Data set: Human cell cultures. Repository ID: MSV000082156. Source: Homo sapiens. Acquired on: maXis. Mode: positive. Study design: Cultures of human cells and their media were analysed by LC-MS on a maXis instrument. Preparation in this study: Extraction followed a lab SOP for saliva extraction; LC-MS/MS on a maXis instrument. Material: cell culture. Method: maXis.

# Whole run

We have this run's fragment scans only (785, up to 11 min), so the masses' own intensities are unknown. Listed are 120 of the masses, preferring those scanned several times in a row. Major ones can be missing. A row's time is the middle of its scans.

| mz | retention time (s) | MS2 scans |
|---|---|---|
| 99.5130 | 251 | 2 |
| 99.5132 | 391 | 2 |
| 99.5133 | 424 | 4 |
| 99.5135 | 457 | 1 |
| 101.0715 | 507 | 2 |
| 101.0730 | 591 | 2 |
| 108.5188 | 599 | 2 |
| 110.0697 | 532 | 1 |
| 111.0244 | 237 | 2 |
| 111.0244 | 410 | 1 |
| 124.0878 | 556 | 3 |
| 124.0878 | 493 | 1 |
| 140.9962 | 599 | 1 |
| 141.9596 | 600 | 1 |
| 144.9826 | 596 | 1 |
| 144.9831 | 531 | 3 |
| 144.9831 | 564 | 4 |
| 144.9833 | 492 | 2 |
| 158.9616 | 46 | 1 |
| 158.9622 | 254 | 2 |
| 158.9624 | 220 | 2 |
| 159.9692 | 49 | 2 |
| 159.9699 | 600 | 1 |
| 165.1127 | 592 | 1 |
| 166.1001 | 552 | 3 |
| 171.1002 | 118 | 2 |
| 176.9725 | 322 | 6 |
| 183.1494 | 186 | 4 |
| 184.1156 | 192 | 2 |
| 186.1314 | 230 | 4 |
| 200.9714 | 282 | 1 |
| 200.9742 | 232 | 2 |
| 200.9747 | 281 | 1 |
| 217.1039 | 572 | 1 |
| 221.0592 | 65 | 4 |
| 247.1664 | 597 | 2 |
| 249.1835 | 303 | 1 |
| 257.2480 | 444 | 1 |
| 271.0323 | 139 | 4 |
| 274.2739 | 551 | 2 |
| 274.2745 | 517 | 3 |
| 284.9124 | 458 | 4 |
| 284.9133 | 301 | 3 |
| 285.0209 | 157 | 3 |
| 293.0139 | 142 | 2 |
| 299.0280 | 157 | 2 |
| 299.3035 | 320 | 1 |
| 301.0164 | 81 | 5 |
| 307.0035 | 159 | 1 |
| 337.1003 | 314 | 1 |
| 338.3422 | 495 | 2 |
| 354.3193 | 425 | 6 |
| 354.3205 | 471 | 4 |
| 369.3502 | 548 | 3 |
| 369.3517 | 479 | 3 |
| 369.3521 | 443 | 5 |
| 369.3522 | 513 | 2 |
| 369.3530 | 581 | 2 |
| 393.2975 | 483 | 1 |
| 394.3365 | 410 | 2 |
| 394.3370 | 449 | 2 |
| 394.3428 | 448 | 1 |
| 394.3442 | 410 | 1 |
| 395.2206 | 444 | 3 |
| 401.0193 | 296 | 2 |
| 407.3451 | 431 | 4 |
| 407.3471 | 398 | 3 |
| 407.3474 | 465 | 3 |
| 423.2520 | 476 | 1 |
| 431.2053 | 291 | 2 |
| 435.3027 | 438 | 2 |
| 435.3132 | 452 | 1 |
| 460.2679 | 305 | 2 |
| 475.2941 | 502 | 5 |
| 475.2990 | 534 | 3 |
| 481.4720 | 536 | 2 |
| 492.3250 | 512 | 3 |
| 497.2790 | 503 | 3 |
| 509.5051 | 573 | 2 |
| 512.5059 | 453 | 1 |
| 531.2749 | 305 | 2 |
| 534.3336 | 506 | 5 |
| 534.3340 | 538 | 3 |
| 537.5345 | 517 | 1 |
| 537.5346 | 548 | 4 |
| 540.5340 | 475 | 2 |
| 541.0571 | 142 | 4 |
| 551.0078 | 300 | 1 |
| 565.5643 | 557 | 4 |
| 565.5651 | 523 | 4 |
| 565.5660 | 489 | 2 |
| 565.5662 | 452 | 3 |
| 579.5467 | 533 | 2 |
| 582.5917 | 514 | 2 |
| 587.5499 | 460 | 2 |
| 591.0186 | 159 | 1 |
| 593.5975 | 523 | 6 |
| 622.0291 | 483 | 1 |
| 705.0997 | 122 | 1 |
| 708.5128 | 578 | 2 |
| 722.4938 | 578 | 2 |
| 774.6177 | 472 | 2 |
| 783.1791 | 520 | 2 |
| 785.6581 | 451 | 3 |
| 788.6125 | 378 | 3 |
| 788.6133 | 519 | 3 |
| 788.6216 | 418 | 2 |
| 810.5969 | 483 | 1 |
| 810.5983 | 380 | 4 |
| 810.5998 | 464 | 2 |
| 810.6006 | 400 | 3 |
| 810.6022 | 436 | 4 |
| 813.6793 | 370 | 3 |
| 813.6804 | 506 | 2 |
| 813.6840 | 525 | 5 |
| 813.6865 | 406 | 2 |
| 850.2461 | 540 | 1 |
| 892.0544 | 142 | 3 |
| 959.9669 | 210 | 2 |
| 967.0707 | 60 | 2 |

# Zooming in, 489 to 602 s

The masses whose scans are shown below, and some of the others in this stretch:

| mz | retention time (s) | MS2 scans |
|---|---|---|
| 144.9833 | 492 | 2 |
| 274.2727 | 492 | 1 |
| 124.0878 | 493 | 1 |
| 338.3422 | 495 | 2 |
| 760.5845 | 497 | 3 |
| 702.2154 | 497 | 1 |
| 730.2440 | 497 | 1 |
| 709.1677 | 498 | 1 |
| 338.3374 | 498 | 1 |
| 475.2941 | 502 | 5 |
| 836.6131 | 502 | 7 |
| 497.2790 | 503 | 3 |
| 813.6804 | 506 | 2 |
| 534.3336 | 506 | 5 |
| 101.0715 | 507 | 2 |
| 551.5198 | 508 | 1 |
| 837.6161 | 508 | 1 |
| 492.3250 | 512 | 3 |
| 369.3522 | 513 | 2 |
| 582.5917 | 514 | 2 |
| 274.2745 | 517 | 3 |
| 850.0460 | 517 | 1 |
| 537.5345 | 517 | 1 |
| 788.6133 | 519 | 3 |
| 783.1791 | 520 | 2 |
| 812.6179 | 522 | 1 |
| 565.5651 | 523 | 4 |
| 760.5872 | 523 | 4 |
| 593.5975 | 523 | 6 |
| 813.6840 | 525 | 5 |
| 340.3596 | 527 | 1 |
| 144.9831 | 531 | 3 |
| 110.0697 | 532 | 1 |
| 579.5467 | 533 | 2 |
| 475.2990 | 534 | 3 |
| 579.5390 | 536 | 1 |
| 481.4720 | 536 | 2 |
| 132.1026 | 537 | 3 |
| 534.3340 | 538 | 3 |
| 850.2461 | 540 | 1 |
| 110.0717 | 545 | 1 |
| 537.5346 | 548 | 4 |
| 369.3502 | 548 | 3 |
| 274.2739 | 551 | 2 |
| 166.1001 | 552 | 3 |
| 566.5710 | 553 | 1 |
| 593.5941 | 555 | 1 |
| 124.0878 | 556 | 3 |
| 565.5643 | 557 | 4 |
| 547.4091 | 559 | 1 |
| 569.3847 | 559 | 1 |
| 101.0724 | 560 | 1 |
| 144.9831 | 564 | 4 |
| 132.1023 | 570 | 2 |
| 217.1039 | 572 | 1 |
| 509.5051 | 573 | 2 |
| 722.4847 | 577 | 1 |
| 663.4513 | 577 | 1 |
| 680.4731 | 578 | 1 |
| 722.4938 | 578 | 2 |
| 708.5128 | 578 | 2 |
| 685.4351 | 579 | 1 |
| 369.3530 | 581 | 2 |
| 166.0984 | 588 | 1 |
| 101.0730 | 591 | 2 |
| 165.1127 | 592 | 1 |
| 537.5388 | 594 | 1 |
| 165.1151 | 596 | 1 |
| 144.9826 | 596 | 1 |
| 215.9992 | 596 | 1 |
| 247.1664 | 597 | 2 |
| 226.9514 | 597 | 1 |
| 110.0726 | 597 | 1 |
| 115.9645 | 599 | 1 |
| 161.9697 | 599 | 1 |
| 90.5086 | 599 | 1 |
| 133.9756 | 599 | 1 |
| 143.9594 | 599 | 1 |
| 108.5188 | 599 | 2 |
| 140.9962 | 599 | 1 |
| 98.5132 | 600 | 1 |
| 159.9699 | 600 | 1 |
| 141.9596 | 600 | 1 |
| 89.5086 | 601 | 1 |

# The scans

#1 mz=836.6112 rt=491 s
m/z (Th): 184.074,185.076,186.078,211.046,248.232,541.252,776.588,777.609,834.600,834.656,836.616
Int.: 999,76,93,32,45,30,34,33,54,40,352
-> Tentatively the lipid PC 40:6 (C48H84NO8P, [M+H]+). The selected precursor is its M+2 isotope peak. Estimated probability 0.54.

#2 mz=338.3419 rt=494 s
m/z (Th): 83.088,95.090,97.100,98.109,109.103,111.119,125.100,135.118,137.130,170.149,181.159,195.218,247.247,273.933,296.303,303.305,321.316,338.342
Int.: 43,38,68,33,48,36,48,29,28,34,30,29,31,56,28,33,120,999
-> Probably FA 22:1 amide, C22H43NO, as [M+H]+.

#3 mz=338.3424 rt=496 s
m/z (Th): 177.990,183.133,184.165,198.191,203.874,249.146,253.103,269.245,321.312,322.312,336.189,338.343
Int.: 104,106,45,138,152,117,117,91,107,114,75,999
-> Tentative composition C22H44NO+. This scan alone may not settle the call.

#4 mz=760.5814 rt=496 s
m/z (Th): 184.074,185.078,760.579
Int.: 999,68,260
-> Tentatively the lipid PC 34:1 (C42H82NO8P, [M+H]+). This scan alone may not settle the call. Estimated probability 0.57.
Peak formulas, by exact mass:
  760.579 C42H83NO8P+ (precursor)
  184.074 C5H15NO4P+

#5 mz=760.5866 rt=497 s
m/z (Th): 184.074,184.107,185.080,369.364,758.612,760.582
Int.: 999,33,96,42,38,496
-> [M+H]+ of PC 34:1, C42H82NO8P (rule-based lipid annotation). Only the total of carbons and double bonds is known.
Peak formulas, by exact mass:
  760.582 C42H83NO8P+ (precursor)
  184.074 C5H15NO4P+

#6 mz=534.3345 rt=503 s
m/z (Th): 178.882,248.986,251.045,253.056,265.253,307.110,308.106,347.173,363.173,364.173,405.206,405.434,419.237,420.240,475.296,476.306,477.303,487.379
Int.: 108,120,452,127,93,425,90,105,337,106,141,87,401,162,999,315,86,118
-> Tentative composition C30H49NO5P+. This scan alone may not settle the call. Estimated probability 0.56.
Candidates for C30H45O5P [M+NH4]+, with the chance of each:
  CC(=O)OP(=O)(Oc1ccc(C(C)(C)C)cc1C(C)(C)C)Oc1ccc(C(C)(C)C)cc1C(C)(C)C (in silico): 0.12
  something else: 0.88
Peak formulas, by exact mass:
  475.296 C28H44O4P+
  419.237 C24H36O4P+
  363.173 C20H28O4P+
  308.106 C15H19NO4P+
  307.110 C16H20O4P+
  265.253 C18H33O+

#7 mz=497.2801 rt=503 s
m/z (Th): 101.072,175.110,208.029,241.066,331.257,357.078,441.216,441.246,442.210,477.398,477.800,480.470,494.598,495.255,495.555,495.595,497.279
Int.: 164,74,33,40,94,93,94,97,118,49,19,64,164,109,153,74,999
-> Tentative composition C28H43NaO4P+. Another ion of the same compound would help confirm this.

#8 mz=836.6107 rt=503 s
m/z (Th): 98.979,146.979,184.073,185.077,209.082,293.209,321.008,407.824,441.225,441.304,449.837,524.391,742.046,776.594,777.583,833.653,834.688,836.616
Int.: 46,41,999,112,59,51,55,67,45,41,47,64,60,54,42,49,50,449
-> Tentatively the lipid PC 40:6 (C48H84NO8P, [M+H]+). The selected precursor is its M+2 isotope peak. Estimated probability 0.56.

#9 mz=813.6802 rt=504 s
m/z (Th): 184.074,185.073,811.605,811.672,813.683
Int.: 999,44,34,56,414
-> Likely formula C47H93N2O6P ([M+H]+, ion C47H94N2O6P+). This scan alone may not settle the call. Estimated probability 0.71.
Peak formulas, by exact mass:
  813.683 C47H94N2O6P+ (precursor)
  184.074 C5H15NO4P+

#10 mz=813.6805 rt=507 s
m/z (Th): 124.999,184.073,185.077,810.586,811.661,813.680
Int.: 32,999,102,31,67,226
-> Tentatively the lipid SM 42:2;O2 (C47H93N2O6P, [M+H]+). This scan alone may not settle the call. Estimated probability 0.51.
Peak formulas, by exact mass:
  813.680 C47H94N2O6P+ (precursor)
  184.073 C5H15NO4P+

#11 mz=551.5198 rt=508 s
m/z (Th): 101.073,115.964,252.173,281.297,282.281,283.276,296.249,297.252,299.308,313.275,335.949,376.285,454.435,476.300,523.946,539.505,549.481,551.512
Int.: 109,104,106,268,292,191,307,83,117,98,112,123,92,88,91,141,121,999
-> Candidate ion formulas, none certain: C34H67N2O3+, score 0.25.

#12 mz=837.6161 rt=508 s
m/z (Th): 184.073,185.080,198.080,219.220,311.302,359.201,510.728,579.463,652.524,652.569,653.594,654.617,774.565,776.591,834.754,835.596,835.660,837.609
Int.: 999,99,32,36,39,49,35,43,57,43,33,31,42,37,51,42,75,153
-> Likely formula C47H82NO8P ([M+NH4]+, ion C47H86N2O8P+). Estimated probability 0.74.
Peak formulas, by exact mass:
  837.609 C47H86N2O8P+ (precursor)
  185.080 C9H13O4+
  184.073 C5H15NO4P+

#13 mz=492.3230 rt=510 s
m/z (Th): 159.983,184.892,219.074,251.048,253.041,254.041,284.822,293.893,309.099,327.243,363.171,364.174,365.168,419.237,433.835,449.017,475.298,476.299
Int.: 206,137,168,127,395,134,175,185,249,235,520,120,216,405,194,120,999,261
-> Tentative composition C28H47NO4P+. This scan alone may not settle the call.

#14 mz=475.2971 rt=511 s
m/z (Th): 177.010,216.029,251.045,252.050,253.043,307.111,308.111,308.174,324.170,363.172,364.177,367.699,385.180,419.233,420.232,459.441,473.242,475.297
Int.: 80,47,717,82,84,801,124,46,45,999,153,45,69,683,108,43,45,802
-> Likely formula C28H43O4P ([M+H]+, ion C28H44O4P+). Estimated probability 0.84. Likely class: Organic phosphoric acids and derivatives. This scan alone may not settle the call.
Peak formulas, by exact mass:
  475.297 C28H44O4P+ (precursor)
  419.233 C24H36O4P+
  363.172 C20H28O4P+
  307.111 C16H20O4P+

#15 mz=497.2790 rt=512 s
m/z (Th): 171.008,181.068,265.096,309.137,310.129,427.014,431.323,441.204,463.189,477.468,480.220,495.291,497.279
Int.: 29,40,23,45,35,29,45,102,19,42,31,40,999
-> Elutes with scan 14, and the two masses fit one molecule, C28H43O4P, as [M+H]+ there and [M+Na]+ here. That would make the ion C28H43NaO4P+.

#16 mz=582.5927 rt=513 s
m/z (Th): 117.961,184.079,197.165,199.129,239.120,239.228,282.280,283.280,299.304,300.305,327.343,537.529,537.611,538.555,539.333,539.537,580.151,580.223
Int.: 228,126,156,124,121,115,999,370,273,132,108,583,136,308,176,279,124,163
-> [M+NH4]+ of C36H72N2O2; a weak lead is N-[2-(hexadecanoylamino)ethyl]octadecanamide, CCCCCCCCCCCCCCCCCC(=O)NCCNC(=O)CCCCCCCCCCCCCCC or something close to it. This scan alone may not settle the call. Estimated probability 0.63.
Peak formulas, by exact mass:
  538.555 C35H72NO2+
  299.304 C18H39N2O+
  282.280 C18H36NO+
  197.165 C11H21N2O+

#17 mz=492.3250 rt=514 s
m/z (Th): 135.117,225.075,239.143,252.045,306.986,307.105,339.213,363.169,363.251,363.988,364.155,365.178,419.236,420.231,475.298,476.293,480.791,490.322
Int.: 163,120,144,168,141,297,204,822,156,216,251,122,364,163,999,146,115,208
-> Tentative composition C30H42N3O3+. Estimated probability 0.59.
Peak formulas, by exact mass:
  476.293 C29H38N3O3+
  475.298 C30H39N2O3+
  420.231 C25H30N3O3+
  419.236 C26H31N2O3+
  363.169 C22H23N2O3+
  239.143 C17H19O+
  135.117 C10H15+

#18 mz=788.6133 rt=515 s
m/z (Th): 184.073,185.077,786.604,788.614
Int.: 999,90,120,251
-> Likely formula C44H86NO8P ([M+H]+, ion C44H87NO8P+). Estimated probability 0.96. Likely class: Glycerophospholipids.
Peak formulas, by exact mass:
  788.614 C44H87NO8P+ (precursor)
  184.073 C5H15NO4P+

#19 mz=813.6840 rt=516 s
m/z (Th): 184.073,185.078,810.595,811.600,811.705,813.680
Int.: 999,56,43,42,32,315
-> Probably SM 42:2;O2, C47H93N2O6P, as [M+H]+. Estimated probability 0.90.
Peak formulas, by exact mass:
  813.680 C47H94N2O6P+ (precursor)
  184.073 C5H15NO4P+

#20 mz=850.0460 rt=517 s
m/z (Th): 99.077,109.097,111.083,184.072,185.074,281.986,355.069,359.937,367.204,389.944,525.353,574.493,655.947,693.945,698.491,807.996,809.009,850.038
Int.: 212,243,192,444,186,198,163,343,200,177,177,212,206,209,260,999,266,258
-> Neutral losses: C3H6 to 807.996.

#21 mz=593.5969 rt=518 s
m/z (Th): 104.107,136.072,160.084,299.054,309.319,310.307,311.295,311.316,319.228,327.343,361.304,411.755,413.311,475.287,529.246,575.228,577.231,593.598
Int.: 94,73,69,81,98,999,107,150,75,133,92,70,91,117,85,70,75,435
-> Tentative composition C38H77N2O2+. This scan alone may not settle the call.

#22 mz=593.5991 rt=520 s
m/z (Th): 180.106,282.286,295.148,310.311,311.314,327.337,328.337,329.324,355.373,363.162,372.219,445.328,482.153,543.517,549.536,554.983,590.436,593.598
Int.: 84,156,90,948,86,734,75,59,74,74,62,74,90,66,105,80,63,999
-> Tentative composition C38H77N2O2+. This scan alone may not settle the call. Estimated probability 0.70.
Candidates for C38H76N2O2 [M+H]+, with the chance of each:
  CCCCCCCCCCCCCCCCCC(=O)NCCNC(=O)CCCCCCCCCCCCCCCCC: 0.24
  CC(C)CCCCCCCCCCCCCCC(=O)NCCNC(=O)CCCCCCCCCCCCCCC(C)C: 0.09
  something else: 0.67
Peak formulas, by exact mass:
  593.598 C38H77N2O2+ (precursor)
  549.536 C35H69N2O2+
  355.373 C22H47N2O+
  327.337 C20H43N2O+
  310.311 C20H40NO+

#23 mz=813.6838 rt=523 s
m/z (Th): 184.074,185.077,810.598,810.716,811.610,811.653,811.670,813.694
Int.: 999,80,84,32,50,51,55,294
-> [M+H]+ of SM 42:2;O2, C47H93N2O6P. Estimated probability 0.90.
Peak formulas, by exact mass:
  813.694 C47H94N2O6P+ (precursor)
  184.074 C5H15NO4P+

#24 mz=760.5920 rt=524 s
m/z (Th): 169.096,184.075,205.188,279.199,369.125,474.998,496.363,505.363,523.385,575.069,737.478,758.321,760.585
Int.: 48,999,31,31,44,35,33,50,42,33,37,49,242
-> Level 3: PC 34:1 | C42H82NO8P | [M+H]+.

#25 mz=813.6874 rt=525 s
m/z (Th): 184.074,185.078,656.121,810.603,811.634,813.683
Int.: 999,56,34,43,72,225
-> SM 42:2;O2, C47H93N2O6P, [M+H]+; sphingomyelin by its class-specific fragments.
Peak formulas, by exact mass:
  813.683 C47H94N2O6P+ (precursor)
  184.074 C5H15NO4P+

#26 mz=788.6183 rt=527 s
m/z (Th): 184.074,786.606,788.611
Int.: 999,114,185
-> [M+H]+ of PC 36:1, C44H86NO8P (rule-based lipid annotation).
Peak formulas, by exact mass:
  788.611 C44H87NO8P+ (precursor)
  184.074 C5H15NO4P+

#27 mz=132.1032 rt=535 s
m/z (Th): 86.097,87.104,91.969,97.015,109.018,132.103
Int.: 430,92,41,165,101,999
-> Likely formula C6H13NO2 ([M+H]+, ion C6H14NO2+). Estimated probability 0.91. Likely class: Carboxylic acids and derivatives.
Candidates for C6H13NO2 [M+H]+, with the chance of each:
  Leucine, CC(C)CC(N)C(=O)O: 0.26
  Isoleucine, CCC(C)C(N)C(=O)O: 0.04
  something else: 0.70
Peak formulas, by exact mass:
  132.103 C6H14NO2+ (precursor)
  86.097 C5H12N+

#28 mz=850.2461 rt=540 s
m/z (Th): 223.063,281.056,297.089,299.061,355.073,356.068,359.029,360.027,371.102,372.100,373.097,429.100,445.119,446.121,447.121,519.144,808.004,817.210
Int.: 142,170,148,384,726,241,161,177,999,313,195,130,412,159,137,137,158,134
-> Likely siloxane background ion. Estimated probability 0.95.

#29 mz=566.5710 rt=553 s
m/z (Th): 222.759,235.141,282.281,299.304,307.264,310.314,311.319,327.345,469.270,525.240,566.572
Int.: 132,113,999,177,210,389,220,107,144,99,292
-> Tentative composition C36H73N2O2+. The selected precursor is its M+1 isotope peak. Estimated probability 0.52.

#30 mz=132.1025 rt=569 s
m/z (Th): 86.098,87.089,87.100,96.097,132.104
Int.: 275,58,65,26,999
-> Likely formula C6H13NO2 ([M+H]+, ion C6H14NO2+). Estimated probability 0.96. Likely class: Carboxylic acids and derivatives.
Candidates for C6H13NO2 [M+H]+, with the chance of each:
  Leucine, CC(C)CC(N)C(=O)O: 0.26
  Isoleucine, CCC(C)C(N)C(=O)O: 0.04
  something else: 0.70
Peak formulas, by exact mass:
  132.104 C6H14NO2+ (precursor)
  86.098 C5H12N+

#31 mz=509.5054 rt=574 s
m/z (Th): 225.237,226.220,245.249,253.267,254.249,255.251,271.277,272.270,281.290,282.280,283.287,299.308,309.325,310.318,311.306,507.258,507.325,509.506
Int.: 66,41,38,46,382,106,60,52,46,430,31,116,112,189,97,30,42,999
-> Likely formula C32H64N2O2 ([M+H]+, ion C32H65N2O2+). Estimated probability 0.92. Likely class: Fatty Acyls.
Candidates for C32H64N2O2 [M+H]+, with the chance of each:
  N-[2-(tetradecanoylamino)ethyl]hexadecanamide, CCCCCCCCCCCCCCCC(=O)NCCNC(=O)CCCCCCCCCCCCC: 0.50
  something else: 0.50
Peak formulas, by exact mass:
  509.506 C32H65N2O2+ (precursor)
  311.306 C19H39N2O+
  309.325 C20H41N2+
  299.308 C18H39N2O+
  282.280 C18H36NO+
  271.277 C16H35N2O+
  254.249 C16H32NO+
  253.267 C16H33N2+
  245.249 C15H33O2+
  226.220 C14H28NO+

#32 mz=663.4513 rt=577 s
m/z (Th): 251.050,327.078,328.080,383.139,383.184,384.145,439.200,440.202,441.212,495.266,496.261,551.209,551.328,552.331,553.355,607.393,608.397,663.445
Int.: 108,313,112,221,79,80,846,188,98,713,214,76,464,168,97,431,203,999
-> Tentative: Tris(2,4-di-tert-butylphenyl)phosphate (C42H63O4P, [M+H]+), CC(C)(C)c1ccc(OP(=O)(Oc2ccc(C(C)(C)C)cc2C(C)(C)C)Oc2ccc(C(C)(C)C)cc2C(C)(C)C)c(C(C)(C)C)c1, or a close isomer. Class: Organic phosphoric acids and derivatives.
Peak formulas, by exact mass:
  607.393 C38H56O4P+
  551.328 C34H48O4P+
  495.266 C30H40O4P+
  439.200 C26H32O4P+
  383.139 C22H24O4P+

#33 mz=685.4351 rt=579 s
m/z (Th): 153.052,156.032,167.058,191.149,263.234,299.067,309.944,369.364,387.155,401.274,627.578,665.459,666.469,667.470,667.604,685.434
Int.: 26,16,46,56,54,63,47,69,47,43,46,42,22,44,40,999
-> Comes out with scan 32, and the two masses fit one molecule, C42H63O4P, as [M+H]+ there and [M+Na]+ here. The ion is then C42H63NaO4P+.

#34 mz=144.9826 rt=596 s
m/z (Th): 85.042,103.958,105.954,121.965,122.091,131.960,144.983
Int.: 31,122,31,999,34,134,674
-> Likely inorganic or metal-containing ion. Estimated probability 0.80.

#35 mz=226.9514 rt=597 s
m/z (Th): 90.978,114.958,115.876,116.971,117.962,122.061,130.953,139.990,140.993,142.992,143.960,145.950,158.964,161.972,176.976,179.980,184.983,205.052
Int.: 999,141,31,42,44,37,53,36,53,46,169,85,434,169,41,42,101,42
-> Likely salt cluster ion. Estimated probability 0.80.

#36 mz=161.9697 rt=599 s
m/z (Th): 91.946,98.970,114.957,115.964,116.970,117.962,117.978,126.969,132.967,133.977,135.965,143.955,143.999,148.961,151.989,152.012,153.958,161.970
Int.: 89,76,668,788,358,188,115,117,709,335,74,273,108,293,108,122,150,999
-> Likely inorganic or metal-containing ion. Estimated probability 0.80.

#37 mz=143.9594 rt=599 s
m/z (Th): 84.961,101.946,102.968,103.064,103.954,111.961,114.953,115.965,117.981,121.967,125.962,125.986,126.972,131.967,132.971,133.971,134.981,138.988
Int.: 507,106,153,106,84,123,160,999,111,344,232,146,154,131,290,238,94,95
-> Likely inorganic or metal-containing ion. This scan alone may not settle the call. Estimated probability 0.78.

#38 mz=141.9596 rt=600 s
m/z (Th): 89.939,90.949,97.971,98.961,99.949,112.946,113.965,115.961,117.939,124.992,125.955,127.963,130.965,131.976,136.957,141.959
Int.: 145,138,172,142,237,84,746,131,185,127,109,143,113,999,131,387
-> Neutral losses: CO to 113.965, C2H2O to 99.949.

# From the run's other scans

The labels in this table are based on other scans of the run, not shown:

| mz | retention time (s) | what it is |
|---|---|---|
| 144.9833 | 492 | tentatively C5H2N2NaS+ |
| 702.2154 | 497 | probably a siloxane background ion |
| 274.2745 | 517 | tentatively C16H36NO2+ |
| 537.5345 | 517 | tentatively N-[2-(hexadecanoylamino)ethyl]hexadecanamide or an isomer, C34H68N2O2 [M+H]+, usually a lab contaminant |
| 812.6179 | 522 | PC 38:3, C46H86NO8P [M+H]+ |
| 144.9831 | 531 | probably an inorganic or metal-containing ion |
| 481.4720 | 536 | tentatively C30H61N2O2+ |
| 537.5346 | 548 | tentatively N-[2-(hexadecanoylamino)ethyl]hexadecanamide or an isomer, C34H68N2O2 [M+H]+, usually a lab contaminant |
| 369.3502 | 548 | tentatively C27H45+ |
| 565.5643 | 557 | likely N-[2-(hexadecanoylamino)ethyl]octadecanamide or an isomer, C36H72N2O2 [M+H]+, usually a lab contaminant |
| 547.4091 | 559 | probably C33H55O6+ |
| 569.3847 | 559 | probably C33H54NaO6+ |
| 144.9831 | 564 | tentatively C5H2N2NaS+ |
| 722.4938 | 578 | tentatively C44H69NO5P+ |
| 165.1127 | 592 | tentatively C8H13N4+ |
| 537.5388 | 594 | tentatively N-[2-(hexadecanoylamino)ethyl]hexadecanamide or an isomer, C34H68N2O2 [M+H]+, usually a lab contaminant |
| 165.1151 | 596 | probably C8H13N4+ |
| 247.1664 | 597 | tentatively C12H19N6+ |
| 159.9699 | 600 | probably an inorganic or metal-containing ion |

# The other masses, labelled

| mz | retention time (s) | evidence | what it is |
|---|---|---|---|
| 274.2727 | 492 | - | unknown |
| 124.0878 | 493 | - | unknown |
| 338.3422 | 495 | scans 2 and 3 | likely FA 22:1 amide, C22H43NO [M+H]+, usually a lab contaminant |
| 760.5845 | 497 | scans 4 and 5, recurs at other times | PC 34:1, C42H82NO8P [M+H]+ (perhaps background, or a peak's tail) |
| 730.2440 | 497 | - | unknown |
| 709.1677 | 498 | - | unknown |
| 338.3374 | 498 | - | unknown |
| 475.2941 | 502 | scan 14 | probably C28H43O4P [M+H]+ |
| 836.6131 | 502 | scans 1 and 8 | perhaps an isotope peak of C48H85NO8P+ |
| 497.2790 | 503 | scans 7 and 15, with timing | probably [M+Na]+ of the molecule that gives 475.2941 (C28H43O4P) |
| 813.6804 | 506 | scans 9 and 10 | tentatively SM 42:2;O2, C47H93N2O6P [M+H]+ |
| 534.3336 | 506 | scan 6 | tentatively C30H49NO5P+ |
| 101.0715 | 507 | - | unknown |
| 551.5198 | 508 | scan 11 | unknown |
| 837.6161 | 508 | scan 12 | probably C47H82NO8P [M+NH4]+ |
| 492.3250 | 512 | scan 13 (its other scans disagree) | tentatively C28H47NO4P+ |
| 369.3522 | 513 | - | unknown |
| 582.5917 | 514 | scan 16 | tentatively N-[2-(hexadecanoylamino)ethyl]octadecanamide or an isomer, C36H72N2O2 [M+NH4]+, usually a lab contaminant |
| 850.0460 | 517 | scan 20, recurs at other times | unknown (perhaps background, or a peak's tail) |
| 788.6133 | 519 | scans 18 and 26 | PC 36:1, C44H86NO8P [M+H]+ |
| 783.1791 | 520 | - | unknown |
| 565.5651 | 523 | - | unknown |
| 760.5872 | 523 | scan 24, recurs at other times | PC 34:1, C42H82NO8P [M+H]+ (perhaps background, or a peak's tail) |
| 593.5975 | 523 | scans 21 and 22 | tentatively C38H77N2O2+ |
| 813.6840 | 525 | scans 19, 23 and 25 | likely SM 42:2;O2, C47H93N2O6P [M+H]+ |
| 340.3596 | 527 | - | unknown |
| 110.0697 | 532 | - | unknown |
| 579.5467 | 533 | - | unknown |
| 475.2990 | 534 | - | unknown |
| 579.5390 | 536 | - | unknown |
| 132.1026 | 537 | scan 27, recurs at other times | probably C6H13NO2 [M+H]+ (perhaps background, or a peak's tail) |
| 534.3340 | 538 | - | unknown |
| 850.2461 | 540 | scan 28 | probably a siloxane background ion |
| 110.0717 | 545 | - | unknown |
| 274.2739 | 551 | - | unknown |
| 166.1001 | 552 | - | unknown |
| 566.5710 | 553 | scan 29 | perhaps an isotope peak of C36H73N2O2+ |
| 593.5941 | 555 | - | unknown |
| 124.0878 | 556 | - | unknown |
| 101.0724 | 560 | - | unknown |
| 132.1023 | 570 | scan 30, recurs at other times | probably C6H13NO2 [M+H]+ (perhaps background, or a peak's tail) |
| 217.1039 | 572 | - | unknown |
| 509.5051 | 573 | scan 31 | probably C32H64N2O2 [M+H]+ |
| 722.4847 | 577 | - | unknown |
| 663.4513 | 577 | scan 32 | tentatively Tris(2,4-di-tert-butylphenyl)phosphate or an isomer, C42H63O4P [M+H]+, usually a lab contaminant |
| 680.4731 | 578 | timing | probably [M+NH4]+ of the molecule that gives 663.4513 (tentatively Tris(2,4-di-tert-butylphenyl)phosphate or an isomer), usually a lab contaminant |
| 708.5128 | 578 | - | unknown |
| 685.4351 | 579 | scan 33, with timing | probably [M+Na]+ of the molecule that gives 663.4513 (tentatively Tris(2,4-di-tert-butylphenyl)phosphate or an isomer), usually a lab contaminant |
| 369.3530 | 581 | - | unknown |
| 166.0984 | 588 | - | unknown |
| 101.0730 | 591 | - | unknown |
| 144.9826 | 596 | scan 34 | probably an inorganic or metal-containing ion |
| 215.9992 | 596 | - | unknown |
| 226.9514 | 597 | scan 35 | probably a salt cluster ion |
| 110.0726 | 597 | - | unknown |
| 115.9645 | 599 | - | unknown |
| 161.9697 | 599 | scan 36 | probably an inorganic or metal-containing ion |
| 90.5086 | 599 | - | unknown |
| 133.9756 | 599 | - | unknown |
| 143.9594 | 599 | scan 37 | probably an inorganic or metal-containing ion |
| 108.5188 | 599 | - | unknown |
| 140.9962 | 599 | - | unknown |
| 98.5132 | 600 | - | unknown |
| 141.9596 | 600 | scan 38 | unknown |
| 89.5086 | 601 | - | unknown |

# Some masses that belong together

- At 502 s, 2 masses probably come from one molecule, C28H43O4P: 475.2941 [M+H]+ and 497.2790 [M+Na]+.
- At 577 s, 3 masses probably come from one molecule, tentatively Tris(2,4-di-tert-butylphenyl)phosphate or an isomer (C42H63O4P), usually a lab contaminant: 663.4513 [M+H]+, 685.4351 [M+Na]+ and 680.4731 [M+NH4]+.